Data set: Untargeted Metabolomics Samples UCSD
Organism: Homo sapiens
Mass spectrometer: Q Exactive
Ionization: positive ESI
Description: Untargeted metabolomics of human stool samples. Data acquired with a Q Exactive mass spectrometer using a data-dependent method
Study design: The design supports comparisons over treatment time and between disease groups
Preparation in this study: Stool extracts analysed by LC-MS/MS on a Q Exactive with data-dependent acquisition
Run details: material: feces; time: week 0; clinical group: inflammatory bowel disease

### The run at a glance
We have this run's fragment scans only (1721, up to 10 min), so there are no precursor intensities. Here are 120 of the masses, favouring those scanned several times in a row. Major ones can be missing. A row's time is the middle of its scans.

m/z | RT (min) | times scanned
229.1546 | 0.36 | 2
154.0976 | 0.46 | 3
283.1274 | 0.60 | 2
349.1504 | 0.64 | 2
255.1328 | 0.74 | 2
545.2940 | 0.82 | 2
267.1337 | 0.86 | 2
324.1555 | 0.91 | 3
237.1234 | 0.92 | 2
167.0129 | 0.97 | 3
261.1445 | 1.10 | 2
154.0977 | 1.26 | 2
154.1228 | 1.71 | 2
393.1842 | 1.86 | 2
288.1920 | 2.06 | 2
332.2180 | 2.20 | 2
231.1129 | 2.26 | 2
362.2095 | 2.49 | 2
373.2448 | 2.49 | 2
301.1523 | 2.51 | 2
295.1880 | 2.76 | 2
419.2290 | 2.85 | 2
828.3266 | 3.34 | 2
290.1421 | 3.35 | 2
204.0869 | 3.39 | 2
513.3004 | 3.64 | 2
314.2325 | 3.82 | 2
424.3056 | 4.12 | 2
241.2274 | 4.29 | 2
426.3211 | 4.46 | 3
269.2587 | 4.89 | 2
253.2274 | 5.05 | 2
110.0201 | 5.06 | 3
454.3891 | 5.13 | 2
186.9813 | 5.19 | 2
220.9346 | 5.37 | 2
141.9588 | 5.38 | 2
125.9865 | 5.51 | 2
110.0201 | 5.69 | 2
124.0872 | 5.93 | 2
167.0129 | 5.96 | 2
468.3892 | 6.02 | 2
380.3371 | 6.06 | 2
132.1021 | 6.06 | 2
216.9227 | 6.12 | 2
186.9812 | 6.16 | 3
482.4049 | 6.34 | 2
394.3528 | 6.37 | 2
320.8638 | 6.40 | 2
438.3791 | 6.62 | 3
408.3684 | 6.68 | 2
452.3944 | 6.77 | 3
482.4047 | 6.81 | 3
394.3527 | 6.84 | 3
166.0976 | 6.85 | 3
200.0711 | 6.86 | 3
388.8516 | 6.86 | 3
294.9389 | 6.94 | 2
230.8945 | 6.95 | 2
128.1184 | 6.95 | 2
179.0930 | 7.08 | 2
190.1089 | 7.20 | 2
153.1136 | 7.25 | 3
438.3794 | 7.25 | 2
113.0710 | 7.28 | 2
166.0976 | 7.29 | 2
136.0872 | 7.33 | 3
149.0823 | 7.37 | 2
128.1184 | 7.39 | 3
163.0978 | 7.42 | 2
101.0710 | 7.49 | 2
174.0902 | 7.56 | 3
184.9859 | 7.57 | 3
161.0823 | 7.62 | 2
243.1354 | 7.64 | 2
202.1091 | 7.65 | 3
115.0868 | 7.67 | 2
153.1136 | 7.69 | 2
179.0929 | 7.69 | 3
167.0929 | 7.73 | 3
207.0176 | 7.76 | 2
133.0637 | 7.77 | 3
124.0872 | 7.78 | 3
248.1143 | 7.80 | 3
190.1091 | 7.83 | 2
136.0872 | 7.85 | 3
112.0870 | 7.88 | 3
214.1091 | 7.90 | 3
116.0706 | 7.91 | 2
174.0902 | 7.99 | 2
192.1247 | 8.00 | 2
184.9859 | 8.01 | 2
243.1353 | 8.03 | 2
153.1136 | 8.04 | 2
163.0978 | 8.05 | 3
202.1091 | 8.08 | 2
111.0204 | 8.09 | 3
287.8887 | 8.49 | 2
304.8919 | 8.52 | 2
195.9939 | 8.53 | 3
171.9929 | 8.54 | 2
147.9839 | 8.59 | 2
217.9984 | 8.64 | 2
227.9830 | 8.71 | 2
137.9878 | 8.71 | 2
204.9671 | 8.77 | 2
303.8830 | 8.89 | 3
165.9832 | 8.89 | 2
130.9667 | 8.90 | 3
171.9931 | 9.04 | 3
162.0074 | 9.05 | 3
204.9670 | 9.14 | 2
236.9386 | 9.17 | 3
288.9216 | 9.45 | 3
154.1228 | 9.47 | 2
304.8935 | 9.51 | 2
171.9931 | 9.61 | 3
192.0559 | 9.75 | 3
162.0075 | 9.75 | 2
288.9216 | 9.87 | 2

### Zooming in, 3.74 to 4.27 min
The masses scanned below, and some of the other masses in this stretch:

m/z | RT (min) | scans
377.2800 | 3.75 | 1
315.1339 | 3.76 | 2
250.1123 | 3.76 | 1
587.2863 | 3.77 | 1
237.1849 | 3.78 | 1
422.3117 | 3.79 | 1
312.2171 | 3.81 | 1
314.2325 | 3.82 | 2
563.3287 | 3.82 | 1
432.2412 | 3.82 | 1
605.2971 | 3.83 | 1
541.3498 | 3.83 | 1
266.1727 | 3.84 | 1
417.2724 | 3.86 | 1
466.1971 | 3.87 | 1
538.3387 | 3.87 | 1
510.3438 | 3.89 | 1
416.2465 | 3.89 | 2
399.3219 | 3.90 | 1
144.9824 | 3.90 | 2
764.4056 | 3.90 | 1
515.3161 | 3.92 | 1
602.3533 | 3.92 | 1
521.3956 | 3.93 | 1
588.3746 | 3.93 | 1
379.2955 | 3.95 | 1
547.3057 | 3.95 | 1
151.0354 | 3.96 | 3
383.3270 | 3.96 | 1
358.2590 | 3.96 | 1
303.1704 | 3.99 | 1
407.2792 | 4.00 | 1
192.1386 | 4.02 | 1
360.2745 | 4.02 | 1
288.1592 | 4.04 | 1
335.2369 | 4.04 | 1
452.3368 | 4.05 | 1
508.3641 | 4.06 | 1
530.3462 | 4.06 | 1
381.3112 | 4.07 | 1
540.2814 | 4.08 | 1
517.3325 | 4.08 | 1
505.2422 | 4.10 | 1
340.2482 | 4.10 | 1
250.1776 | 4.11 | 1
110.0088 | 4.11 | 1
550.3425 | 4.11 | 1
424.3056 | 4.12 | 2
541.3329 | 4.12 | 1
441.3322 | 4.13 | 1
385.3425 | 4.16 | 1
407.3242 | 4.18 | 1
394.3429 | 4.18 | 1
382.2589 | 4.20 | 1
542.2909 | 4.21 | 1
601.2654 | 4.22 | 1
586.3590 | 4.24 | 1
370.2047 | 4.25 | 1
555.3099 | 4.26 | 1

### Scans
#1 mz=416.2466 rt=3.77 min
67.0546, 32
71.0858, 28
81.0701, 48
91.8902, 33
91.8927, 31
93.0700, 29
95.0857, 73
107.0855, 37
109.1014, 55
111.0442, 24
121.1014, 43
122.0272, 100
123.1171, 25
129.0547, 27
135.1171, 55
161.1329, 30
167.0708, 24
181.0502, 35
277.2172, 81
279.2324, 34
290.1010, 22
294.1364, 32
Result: Best ion formula, uncertain: C21H38NO5S+. Confidence 0.80.
Fragment ions: 294.1364 = C12H24NO5S+ | 279.2324 = C18H31O2+ | 277.2172 = C18H29O2+ | 181.0502 = C9H9O4+ | 167.0708 = C9H11O3+ | 161.1329 = C12H17+ | 135.1171 = C10H15+ | 129.0547 = C6H9O3+ | 123.1171 = C9H15+ | 122.0272 = C3H8NO2S+ | 121.1014 = C9H13+ | 111.0442 = C6H7O2+ | 109.1014 = C8H13+ | 107.0855 = C8H11+ | 95.0857 = C7H11+ | 93.0700 = C7H9+ | 81.0701 = C6H9+ | 71.0858 = C5H11+ | 67.0546 = C5H7+

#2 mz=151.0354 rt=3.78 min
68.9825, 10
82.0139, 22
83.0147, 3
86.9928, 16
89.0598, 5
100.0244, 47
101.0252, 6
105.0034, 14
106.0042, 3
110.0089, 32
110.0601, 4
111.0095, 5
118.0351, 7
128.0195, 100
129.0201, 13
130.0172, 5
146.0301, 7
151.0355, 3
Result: Reads as magnesium adduct ion (MgC5H7N2O2+). Confidence 0.79.

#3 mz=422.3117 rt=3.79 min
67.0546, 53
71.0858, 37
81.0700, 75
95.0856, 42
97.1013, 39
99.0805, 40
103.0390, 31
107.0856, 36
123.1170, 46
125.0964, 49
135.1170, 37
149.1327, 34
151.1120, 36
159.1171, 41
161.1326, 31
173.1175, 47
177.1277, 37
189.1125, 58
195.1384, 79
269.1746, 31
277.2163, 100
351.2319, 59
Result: Likely the lipid MG 18:1;O3 (C21H40O7, [M+NH4]+). Confidence 0.84.
Fragment ions: 277.2163 = C18H29O2+ | 195.1384 = C12H19O2+ | 189.1125 = C9H17O4+ | 177.1277 = C12H17O+ | 173.1175 = C9H17O3+ | 161.1326 = C12H17+ | 159.1171 = C12H15+ | 151.1120 = C10H15O+ | 149.1327 = C11H17+ | 135.1170 = C10H15+ | 125.0964 = C8H13O+ | 123.1170 = C9H15+ | 107.0856 = C8H11+ | 103.0390 = C4H7O3+ | 99.0805 = C6H11O+ | 97.1013 = C7H13+ | 95.0856 = C7H11+ | 81.0700 = C6H9+ | 71.0858 = C5H11+ | 67.0546 = C5H7+

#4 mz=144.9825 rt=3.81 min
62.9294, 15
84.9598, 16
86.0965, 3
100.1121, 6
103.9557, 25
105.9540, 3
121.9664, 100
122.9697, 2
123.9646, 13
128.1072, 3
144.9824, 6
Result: Likely inorganic or metal-containing ion. Confidence 0.80.

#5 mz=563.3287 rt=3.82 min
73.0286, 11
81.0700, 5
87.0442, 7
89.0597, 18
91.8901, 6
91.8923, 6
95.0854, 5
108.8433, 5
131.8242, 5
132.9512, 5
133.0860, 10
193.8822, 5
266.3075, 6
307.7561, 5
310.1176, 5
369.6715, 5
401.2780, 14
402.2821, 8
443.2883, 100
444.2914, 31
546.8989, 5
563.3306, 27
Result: Ion C28H48N2NaO8+, likely [M+Na]+ of C28H48N2O8; structure open. This scan alone may not settle the call. Confidence 0.73.
Fragment ions: 563.3306 = C28H48N2NaO8+ precursor | 443.2883 = C24H40N2NaO4+ | 402.2821 = C19H41NNaO6+ | 401.2780 = C22H38N2NaO3+ | 95.0854 = C7H11+ | 87.0442 = C4H7O2+ | 81.0700 = C6H9+ | 73.0286 = C3H5O2+

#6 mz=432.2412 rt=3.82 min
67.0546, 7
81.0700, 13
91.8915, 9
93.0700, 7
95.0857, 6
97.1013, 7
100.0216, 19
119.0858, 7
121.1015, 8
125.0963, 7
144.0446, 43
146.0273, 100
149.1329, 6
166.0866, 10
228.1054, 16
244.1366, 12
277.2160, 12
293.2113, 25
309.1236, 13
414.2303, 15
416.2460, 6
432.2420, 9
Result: Ion C21H38NO6S+, likely [M+H]+ of C21H37NO6S; structure open. Confidence 0.88.
Fragment ions: 432.2420 = C21H38NO6S+ precursor | 414.2303 = C21H36NO5S+ | 293.2113 = C18H29O3+ | 277.2160 = C18H29O2+ | 244.1366 = C12H22NO2S+ | 228.1054 = C11H18NO2S+ | 166.0866 = C9H12NO2+ | 149.1329 = C11H17+ | 146.0273 = C5H8NO2S+ | 144.0446 = C9H6NO+ | 125.0963 = C8H13O+ | 121.1015 = C9H13+ | 119.0858 = C9H11+ | 100.0216 = C4H6NS+ | 97.1013 = C7H13+ | 95.0857 = C7H11+ | 93.0700 = C7H9+ | 81.0700 = C6H9+ | 67.0546 = C5H7+

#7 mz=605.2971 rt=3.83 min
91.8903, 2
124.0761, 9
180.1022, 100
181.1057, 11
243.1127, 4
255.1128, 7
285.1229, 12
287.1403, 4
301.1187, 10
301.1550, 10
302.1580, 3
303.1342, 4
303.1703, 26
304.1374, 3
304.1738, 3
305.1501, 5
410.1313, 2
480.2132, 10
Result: Ion C33H41N4O7+, likely [M+H]+ of C33H40N4O7; structure open. Confidence 0.88.
Fragment ions: 480.2132 = C26H30N3O6+ | 305.1501 = C16H21N2O4+ | 303.1703 = C17H23N2O3+ | 303.1342 = C16H19N2O4+ | 301.1550 = C17H21N2O3+ | 301.1187 = C16H17N2O4+ | 287.1403 = C16H19N2O3+ | 285.1229 = C16H17N2O3+ | 255.1128 = C15H15N2O2+ | 180.1022 = C10H14NO2+ | 124.0761 = C7H10NO+

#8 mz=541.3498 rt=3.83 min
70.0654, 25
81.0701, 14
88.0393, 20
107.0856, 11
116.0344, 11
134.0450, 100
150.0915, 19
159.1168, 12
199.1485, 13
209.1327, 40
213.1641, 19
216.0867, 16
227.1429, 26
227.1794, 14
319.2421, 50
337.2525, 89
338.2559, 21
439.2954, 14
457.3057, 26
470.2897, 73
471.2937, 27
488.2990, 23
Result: Ion C28H49N2O8+, likely [M+NH4]+ of C28H45NO8; structure open. Confidence 0.94. Likely class: Steroids and steroid derivatives.
Fragment ions: 470.2897 = C28H40NO5+ | 457.3057 = C27H41N2O4+ | 439.2954 = C27H39N2O3+ | 227.1794 = C17H23+ | 227.1429 = C16H19O+ | 216.0867 = C9H14NO5+ | 213.1641 = C16H21+ | 209.1327 = C16H17+ | 199.1485 = C15H19+ | 159.1168 = C12H15+ | 150.0915 = C9H12NO+ | 134.0450 = C4H8NO4+ | 116.0344 = C4H6NO3+ | 107.0856 = C8H11+ | 88.0393 = C3H6NO2+ | 81.0701 = C6H9+ | 70.0654 = C4H8N+
Possible structures for C28H45NO8 [M+NH4]+ (probability): Asp-CA, CC(CCC(=O)NC(CC(=O)O)C(=O)O)C1CCC2C3C(O)CC4CC(O)CCC4(C)C3CC(O)C12C 27% | Asp-bMCA, CC(CCC(=O)NC(CC(=O)O)C(=O)O)C1CCC2C3C(O)C(O)C4CC(O)CCC4(C)C3CCC12C (in silico) 10% | something else 63%

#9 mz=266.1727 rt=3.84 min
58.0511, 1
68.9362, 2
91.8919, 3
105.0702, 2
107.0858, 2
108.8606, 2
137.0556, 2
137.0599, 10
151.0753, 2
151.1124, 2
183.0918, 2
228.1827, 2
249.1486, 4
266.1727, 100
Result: Ion formula C13H25NNaO3+; adduct and structure open. Another ion of the same compound would help confirm this.

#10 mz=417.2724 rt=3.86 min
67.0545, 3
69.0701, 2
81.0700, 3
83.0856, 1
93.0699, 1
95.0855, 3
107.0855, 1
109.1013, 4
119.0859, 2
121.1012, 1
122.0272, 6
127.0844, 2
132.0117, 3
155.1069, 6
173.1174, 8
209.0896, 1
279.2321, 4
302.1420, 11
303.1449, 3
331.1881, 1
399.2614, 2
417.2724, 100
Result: Ion C22H38N2NaO4+, likely [M+Na]+ of C22H38N2O4; structure open. Another ion of the same compound would help confirm this. Confidence 0.78.
Fragment ions: 417.2724 = C22H38N2NaO4+ precursor | 399.2614 = C22H36N2NaO3+ | 331.1881 = C18H28NaO4+ | 279.2321 = C18H31O2+ | 209.0896 = C8H14N2NaO3+ | 173.1174 = C9H17O3+ | 155.1069 = C9H15O2+ | 127.0844 = C4H12N2NaO+ | 121.1012 = C9H13+ | 119.0859 = C9H11+ | 109.1013 = C8H13+ | 107.0855 = C8H11+ | 95.0855 = C7H11+ | 93.0699 = C7H9+ | 83.0856 = C6H11+ | 81.0700 = C6H9+ | 69.0701 = C5H9+ | 67.0545 = C5H7+

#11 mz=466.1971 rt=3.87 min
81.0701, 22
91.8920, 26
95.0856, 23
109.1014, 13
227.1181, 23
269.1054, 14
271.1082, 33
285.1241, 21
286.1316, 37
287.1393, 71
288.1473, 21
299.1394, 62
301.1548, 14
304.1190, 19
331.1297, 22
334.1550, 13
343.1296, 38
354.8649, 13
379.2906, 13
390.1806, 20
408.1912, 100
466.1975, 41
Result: Mass differences fit C5H8O4 to 334.1550. Ranked ion formulas (unconfirmed): C25H28N3O6+ 0.60. If right, neutral C25H27N3O6, [M+H]+. If C25H28N3O6+: assigned product ions: 408.1912 C23H26N3O4+, 390.1806 C23H24N3O3+, 343.1296 C18H19N2O5+, 334.1550 C20H20N3O2+, 331.1297 C17H19N2O5+, 304.1190 C16H18NO5+, 301.1548 C17H21N2O3+, 299.1394 C17H19N2O3+, 287.1393 C16H19N2O3+, 285.1241 C16H17N2O3+, 271.1082 C15H15N2O3+, 227.1181 C14H15N2O+, 109.1014 C8H13+, 95.0856 C7H11+, 81.0701 C6H9+. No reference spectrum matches.

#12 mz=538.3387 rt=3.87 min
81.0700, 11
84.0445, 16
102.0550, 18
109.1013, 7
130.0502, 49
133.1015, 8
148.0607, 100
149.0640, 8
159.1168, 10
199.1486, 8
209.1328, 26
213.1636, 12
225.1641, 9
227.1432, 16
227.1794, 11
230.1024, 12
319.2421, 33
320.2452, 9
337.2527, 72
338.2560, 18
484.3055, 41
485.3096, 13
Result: Neutral formula C29H47NO8 ([M+H]+); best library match Glu-CA, SMILES CC(CCC(=O)NC(CCC(=O)O)C(=O)O)C1CCC2C3C(O)CC4CC(O)CCC4(C)C3CC(O)C12C.
Fragment ions: 484.3055 = C29H42NO5+ | 230.1024 = C10H16NO5+ (piece *C(C)CCC(=O)NC(CCC(=O)O)C(=O)O) | 227.1794 = C17H23+ | 227.1432 = C16H19O+ | 225.1641 = C17H21+ | 213.1636 = C16H21+ | 209.1328 = C16H17+ | 199.1486 = C15H19+ | 159.1168 = C12H15+ | 148.0607 = C5H10NO4+ (piece *NC(CCC(=O)O)C(=O)O) | 133.1015 = C10H13+ | 130.0502 = C5H8NO3+ | 109.1013 = C8H13+ | 102.0550 = C4H8NO2+ | 84.0445 = C4H6NO+

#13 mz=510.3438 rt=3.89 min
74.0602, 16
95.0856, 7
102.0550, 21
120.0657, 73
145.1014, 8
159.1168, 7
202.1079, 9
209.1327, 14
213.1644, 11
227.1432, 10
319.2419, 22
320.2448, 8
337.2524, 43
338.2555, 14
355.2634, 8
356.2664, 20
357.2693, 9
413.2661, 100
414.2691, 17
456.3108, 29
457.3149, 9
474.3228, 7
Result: Ion formula C28H48NO7+; adduct and structure open.

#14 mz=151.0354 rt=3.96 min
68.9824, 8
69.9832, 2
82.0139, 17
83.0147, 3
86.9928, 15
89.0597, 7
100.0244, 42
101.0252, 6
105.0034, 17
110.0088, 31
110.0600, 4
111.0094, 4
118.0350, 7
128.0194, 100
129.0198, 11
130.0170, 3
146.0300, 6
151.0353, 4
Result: Reads as magnesium adduct ion (MgC5H7N2O2+). Confidence 0.79.

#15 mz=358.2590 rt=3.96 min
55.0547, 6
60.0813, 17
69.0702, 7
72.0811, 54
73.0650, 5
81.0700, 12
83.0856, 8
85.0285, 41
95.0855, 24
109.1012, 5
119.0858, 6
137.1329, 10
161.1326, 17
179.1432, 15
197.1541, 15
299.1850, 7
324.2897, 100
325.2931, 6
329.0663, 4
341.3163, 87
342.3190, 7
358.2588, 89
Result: acylcarnitine; CAR 12:1;O; C19H35NO5; [M+H]+.
Fragment ions: 358.2588 = C19H36NO5+ precursor | 299.1850 = C16H27O5+ | 197.1541 = C12H21O2+ | 179.1432 = C12H19O+ | 161.1326 = C12H17+ | 137.1329 = C10H17+ | 119.0858 = C9H11+ | 109.1012 = C8H13+ | 95.0855 = C7H11+ | 85.0285 = C4H5O2+ | 83.0856 = C6H11+ | 81.0700 = C6H9+ | 73.0650 = C4H9O+ | 72.0811 = C4H10N+ | 69.0702 = C5H9+ | 60.0813 = C3H10N+ | 55.0547 = C4H7+

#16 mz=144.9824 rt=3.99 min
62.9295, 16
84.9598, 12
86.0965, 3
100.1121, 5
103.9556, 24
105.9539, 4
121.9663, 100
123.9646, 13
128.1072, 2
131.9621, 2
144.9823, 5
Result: Likely inorganic or metal-containing ion. Confidence 0.80.

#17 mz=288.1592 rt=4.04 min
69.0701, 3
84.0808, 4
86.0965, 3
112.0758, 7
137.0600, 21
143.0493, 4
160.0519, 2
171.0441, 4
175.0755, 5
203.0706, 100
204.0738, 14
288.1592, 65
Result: Ion formula C17H22NO3+; adduct and structure open. Confidence 1.00. Likely class: Phenols.
Fragment ions: 288.1592 = C17H22NO3+ precursor | 203.0706 = C12H11O3+ | 175.0755 = C11H11O2+ | 137.0600 = C8H9O2+ | 112.0758 = C6H10NO+

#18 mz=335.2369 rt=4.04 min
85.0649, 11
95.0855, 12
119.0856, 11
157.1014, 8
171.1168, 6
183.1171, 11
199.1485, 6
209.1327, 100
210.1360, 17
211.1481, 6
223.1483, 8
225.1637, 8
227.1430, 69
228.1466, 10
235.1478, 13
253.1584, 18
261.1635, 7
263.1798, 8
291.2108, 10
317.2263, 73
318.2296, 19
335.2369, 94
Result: Best ion formula, uncertain: C24H31O+. May be an in-source fragment. Confidence 0.85.
Fragment ions: 335.2369 = C24H31O+ precursor | 317.2263 = C24H29+ | 291.2108 = C22H27+ | 263.1798 = C20H23+ | 261.1635 = C20H21+ | 253.1584 = C18H21O+ | 235.1478 = C18H19+ | 227.1430 = C16H19O+ | 225.1637 = C17H21+ | 223.1483 = C17H19+ | 211.1481 = C16H19+ | 209.1327 = C16H17+ | 199.1485 = C15H19+ | 183.1171 = C14H15+ | 171.1168 = C13H15+ | 157.1014 = C12H13+ | 119.0856 = C9H11+ | 95.0855 = C7H11+ | 85.0649 = C5H9O+

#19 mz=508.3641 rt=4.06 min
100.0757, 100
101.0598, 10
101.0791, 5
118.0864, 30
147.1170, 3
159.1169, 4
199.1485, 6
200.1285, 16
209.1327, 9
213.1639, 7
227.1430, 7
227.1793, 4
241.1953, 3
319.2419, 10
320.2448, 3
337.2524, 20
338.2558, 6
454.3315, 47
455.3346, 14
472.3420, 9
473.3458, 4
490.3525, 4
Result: Ion C29H50NO6+, likely [M+H]+ of C29H49NO6; structure open. Confidence 0.93.
Fragment ions: 472.3420 = C29H46NO4+ | 454.3315 = C29H44NO3+ | 227.1793 = C17H23+ | 227.1430 = C16H19O+ | 213.1639 = C16H21+ | 209.1327 = C16H17+ | 200.1285 = C10H18NO3+ | 199.1485 = C15H19+ | 118.0864 = C5H12NO2+ | 101.0598 = C5H9O2+ | 100.0757 = C5H10NO+

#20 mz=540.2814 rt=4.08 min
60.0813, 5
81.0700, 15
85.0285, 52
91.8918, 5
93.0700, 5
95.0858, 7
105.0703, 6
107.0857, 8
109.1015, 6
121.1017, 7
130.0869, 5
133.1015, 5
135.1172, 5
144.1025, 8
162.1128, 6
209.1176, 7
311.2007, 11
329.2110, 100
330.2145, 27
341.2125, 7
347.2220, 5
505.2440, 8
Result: Small ions: 162.1128 C7H16NO3+, 144.1025 C7H14NO2+, 130.0869 C6H12NO2+, 121.1017 C9H13+, 109.1015 C8H13+, 107.0857 C8H11+, 105.0703 C8H9+, 95.0858 C7H11+, 85.0285 C4H5O2+, 81.0700 C6H9+, 60.0813 C3H10N+. Ranked ion formulas (unconfirmed): C27H42NO10+ 0.37. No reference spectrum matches.

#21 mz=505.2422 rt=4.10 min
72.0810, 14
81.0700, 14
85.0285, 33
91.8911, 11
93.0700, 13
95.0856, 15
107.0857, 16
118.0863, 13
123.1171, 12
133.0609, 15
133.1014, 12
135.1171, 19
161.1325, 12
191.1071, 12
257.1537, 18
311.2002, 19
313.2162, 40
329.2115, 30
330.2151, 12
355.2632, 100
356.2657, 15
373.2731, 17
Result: Mass differences fit C6H8O6 to 329.2115. Small ions: 161.1325 C12H17+, 135.1171 C10H15+, 133.1014 C10H13+, 123.1171 C9H15+, 118.0863 C5H12NO2+, 107.0857 C8H11+, 95.0856 C7H11+, 93.0700 C7H9+, 85.0285 C4H5O2+, 81.0700 C6H9+, 72.0810 C4H10N+. No formula scored well. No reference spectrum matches.

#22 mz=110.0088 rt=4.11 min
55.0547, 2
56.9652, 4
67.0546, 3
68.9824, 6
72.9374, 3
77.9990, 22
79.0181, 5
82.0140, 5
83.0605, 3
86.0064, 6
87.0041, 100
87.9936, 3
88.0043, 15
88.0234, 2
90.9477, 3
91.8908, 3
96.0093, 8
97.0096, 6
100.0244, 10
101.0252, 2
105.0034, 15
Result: Reads as magnesium adduct ion (MgC3H4NO2+). Confidence 0.94.

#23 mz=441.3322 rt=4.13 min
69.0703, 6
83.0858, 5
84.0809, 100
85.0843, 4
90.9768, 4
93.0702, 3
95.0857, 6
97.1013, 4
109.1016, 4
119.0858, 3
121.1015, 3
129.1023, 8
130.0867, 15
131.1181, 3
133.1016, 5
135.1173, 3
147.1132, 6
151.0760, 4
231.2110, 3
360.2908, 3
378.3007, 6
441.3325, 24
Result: Level 3: related to FA 16:1 amide of lysine, with +C2H2O2 (+58.0055 Da). So [M+H]+ of C24H44N2O5. The link is tentative.
Fragment ions: 441.3325 = C24H45N2O5+ precursor | 378.3007 = C23H40NO3+ | 151.0760 = C9H11O2+ | 147.1132 = C6H15N2O2+ | 135.1173 = C10H15+ | 130.0867 = C6H12NO2+ | 129.1023 = C6H13N2O+ | 121.1015 = C9H13+ | 109.1016 = C8H13+ | 97.1013 = C7H13+ | 95.0857 = C7H11+ | 93.0702 = C7H9+ | 84.0809 = C5H10N+ | 83.0858 = C6H11+

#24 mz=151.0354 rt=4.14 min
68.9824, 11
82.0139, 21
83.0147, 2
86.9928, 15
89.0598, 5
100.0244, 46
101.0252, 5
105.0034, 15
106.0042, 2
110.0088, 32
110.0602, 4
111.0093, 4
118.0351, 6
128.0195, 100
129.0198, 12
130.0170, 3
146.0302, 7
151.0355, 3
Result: Reads as magnesium adduct ion (MgC5H7N2O2+). Confidence 0.79.

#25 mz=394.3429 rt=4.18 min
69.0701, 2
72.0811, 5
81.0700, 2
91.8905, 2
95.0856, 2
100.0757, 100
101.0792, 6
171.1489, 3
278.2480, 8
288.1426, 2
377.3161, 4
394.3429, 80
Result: Ion C23H44N3O2+, likely [M+H]+ of C23H43N3O2; structure open. Confidence 0.96.
Fragment ions: 394.3429 = C23H44N3O2+ precursor | 278.2480 = C18H32NO+ | 100.0757 = C5H10NO+ | 72.0811 = C4H10N+
Possible structures for C23H43N3O2 [M+H]+ (probability): CCCCCC=CCC=CCCCC(=O)NCCCCNCCCNC(C)=O (in silico) 15% | something else 85%

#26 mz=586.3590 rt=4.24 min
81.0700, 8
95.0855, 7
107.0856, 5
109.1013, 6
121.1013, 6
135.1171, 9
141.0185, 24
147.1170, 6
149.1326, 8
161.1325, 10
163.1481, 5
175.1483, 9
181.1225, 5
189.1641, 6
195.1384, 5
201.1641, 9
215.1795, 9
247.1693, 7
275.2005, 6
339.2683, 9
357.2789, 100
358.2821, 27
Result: Ion C30H52NO10+, likely [M+NH4]+ of C30H48O10; structure open. Confidence 0.99.
Fragment ions: 357.2789 = C24H37O2+ | 275.2005 = C18H27O2+ | 247.1693 = C16H23O2+ | 215.1795 = C16H23+ | 201.1641 = C15H21+ | 195.1384 = C12H19O2+ | 189.1641 = C14H21+ | 181.1225 = C11H17O2+ | 175.1483 = C13H19+ | 163.1481 = C12H19+ | 161.1325 = C12H17+ | 149.1326 = C11H17+ | 147.1170 = C11H15+ | 141.0185 = C6H5O4+ | 135.1171 = C10H15+ | 121.1013 = C9H13+ | 109.1013 = C8H13+ | 107.0856 = C8H11+ | 95.0855 = C7H11+ | 81.0700 = C6H9+
Possible structures for C30H48O10 [M+NH4]+ (probability): CC(CCC(=O)O)C1CCC2C3C(O)CC4CC(OC5OC(C(=O)O)C(O)C(O)C5O)CCC4(C)C3CCC12C 14% | chenodeoxycholoyl-24-O-(beta-glucuronate), CC(CCC(=O)OC1OC(C(=O)O)C(O)C(O)C1O)C1CCC2C3C(O)CC4CC(O)CCC4(C)C3CCC12C 11% | hyodeoxycholate 6-O-(beta-glucuronate), CC(CCC(=O)O)C1CCC2C3CC(OC4OC(C(=O)O)C(O)C(O)C4O)C4CC(O)CCC4(C)C3CCC12C 6% | deoxycholic acid 3-glucuronide, CC(CCC(=O)O)C1CCC2C3CCC4CC(OC5OC(C(=O)O)C(O)C(O)C5O)CCC4(C)C3CC(O)C12C 5% | something else 64%

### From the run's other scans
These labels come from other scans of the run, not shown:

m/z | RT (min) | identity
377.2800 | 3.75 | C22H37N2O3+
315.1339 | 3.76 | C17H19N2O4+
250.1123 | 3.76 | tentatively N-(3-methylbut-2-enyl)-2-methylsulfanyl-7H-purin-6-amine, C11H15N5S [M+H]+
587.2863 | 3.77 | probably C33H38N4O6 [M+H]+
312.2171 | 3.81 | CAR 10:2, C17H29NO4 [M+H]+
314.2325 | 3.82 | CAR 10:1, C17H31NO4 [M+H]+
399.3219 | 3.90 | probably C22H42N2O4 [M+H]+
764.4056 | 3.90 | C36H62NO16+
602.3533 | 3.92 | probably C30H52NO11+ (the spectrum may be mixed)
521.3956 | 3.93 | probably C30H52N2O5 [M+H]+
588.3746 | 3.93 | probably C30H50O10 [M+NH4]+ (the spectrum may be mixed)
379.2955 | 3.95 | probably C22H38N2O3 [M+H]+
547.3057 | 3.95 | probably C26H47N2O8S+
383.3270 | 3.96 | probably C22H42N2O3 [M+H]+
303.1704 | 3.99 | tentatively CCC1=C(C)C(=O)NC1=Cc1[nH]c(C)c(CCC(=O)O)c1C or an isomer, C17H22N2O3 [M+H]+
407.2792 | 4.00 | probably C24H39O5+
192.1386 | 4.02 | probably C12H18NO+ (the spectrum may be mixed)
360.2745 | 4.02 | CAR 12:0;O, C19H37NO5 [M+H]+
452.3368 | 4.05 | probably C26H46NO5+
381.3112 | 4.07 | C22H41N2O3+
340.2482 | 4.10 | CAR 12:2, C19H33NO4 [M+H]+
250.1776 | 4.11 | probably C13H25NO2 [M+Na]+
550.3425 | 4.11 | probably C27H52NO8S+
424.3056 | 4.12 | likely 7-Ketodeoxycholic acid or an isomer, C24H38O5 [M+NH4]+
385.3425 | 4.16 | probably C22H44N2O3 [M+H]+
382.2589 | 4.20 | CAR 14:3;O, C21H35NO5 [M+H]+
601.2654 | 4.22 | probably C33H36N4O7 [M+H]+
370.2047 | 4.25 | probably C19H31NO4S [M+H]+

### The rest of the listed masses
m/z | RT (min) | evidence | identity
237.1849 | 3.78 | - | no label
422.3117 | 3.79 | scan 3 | likely MG 18:1;O3, C21H40O7 [M+NH4]+
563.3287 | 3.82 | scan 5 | probably C28H48N2O8 [M+Na]+
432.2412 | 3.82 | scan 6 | probably C21H37NO6S [M+H]+
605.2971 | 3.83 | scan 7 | probably C33H40N4O7 [M+H]+
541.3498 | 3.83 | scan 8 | probably C28H45NO8 [M+NH4]+
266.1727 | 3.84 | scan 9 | probably C13H25NNaO3+
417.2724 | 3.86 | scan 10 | probably C22H38N2O4 [M+Na]+
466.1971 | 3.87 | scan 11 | no label
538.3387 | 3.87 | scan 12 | putatively Glu-CA, C29H47NO8 [M+H]+
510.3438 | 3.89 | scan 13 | probably C28H48NO7+
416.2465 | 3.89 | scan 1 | tentatively C21H38NO5S+
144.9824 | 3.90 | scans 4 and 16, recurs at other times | probably an inorganic or metal-containing ion (perhaps background, or a peak's tail)
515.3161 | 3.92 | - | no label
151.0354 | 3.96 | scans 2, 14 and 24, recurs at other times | probably a magnesium adduct ion (perhaps background, or a peak's tail)
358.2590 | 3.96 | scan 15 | CAR 12:1;O, C19H35NO5 [M+H]+
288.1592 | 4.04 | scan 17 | C17H22NO3+
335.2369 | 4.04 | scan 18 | tentatively C24H31O+
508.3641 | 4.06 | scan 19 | probably C29H49NO6 [M+H]+
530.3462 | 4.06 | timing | probably [M+Na]+ of the molecule that gives 508.3641 (C29H49NO6)
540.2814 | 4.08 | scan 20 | no label
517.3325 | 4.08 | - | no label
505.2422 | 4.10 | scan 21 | no label
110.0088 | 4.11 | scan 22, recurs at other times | probably a magnesium adduct ion (perhaps background, or a peak's tail)
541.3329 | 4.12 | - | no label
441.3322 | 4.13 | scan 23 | probably C24H44N2O5 [M+H]+
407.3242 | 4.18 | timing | probably [M+Na]+ of the molecule that gives 385.3425 (C22H44N2O3)
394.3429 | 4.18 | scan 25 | probably C23H43N3O2 [M+H]+
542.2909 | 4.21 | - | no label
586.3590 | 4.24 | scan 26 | probably C30H48O10 [M+NH4]+
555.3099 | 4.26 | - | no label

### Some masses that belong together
- At 4.06 min, 2 masses probably come from one molecule, C29H49NO6: 508.3641 [M+H]+ and 530.3462 [M+Na]+.
- At 4.16 min, 2 masses probably come from one molecule, C22H44N2O3: 385.3425 [M+H]+ and 407.3242 [M+Na]+.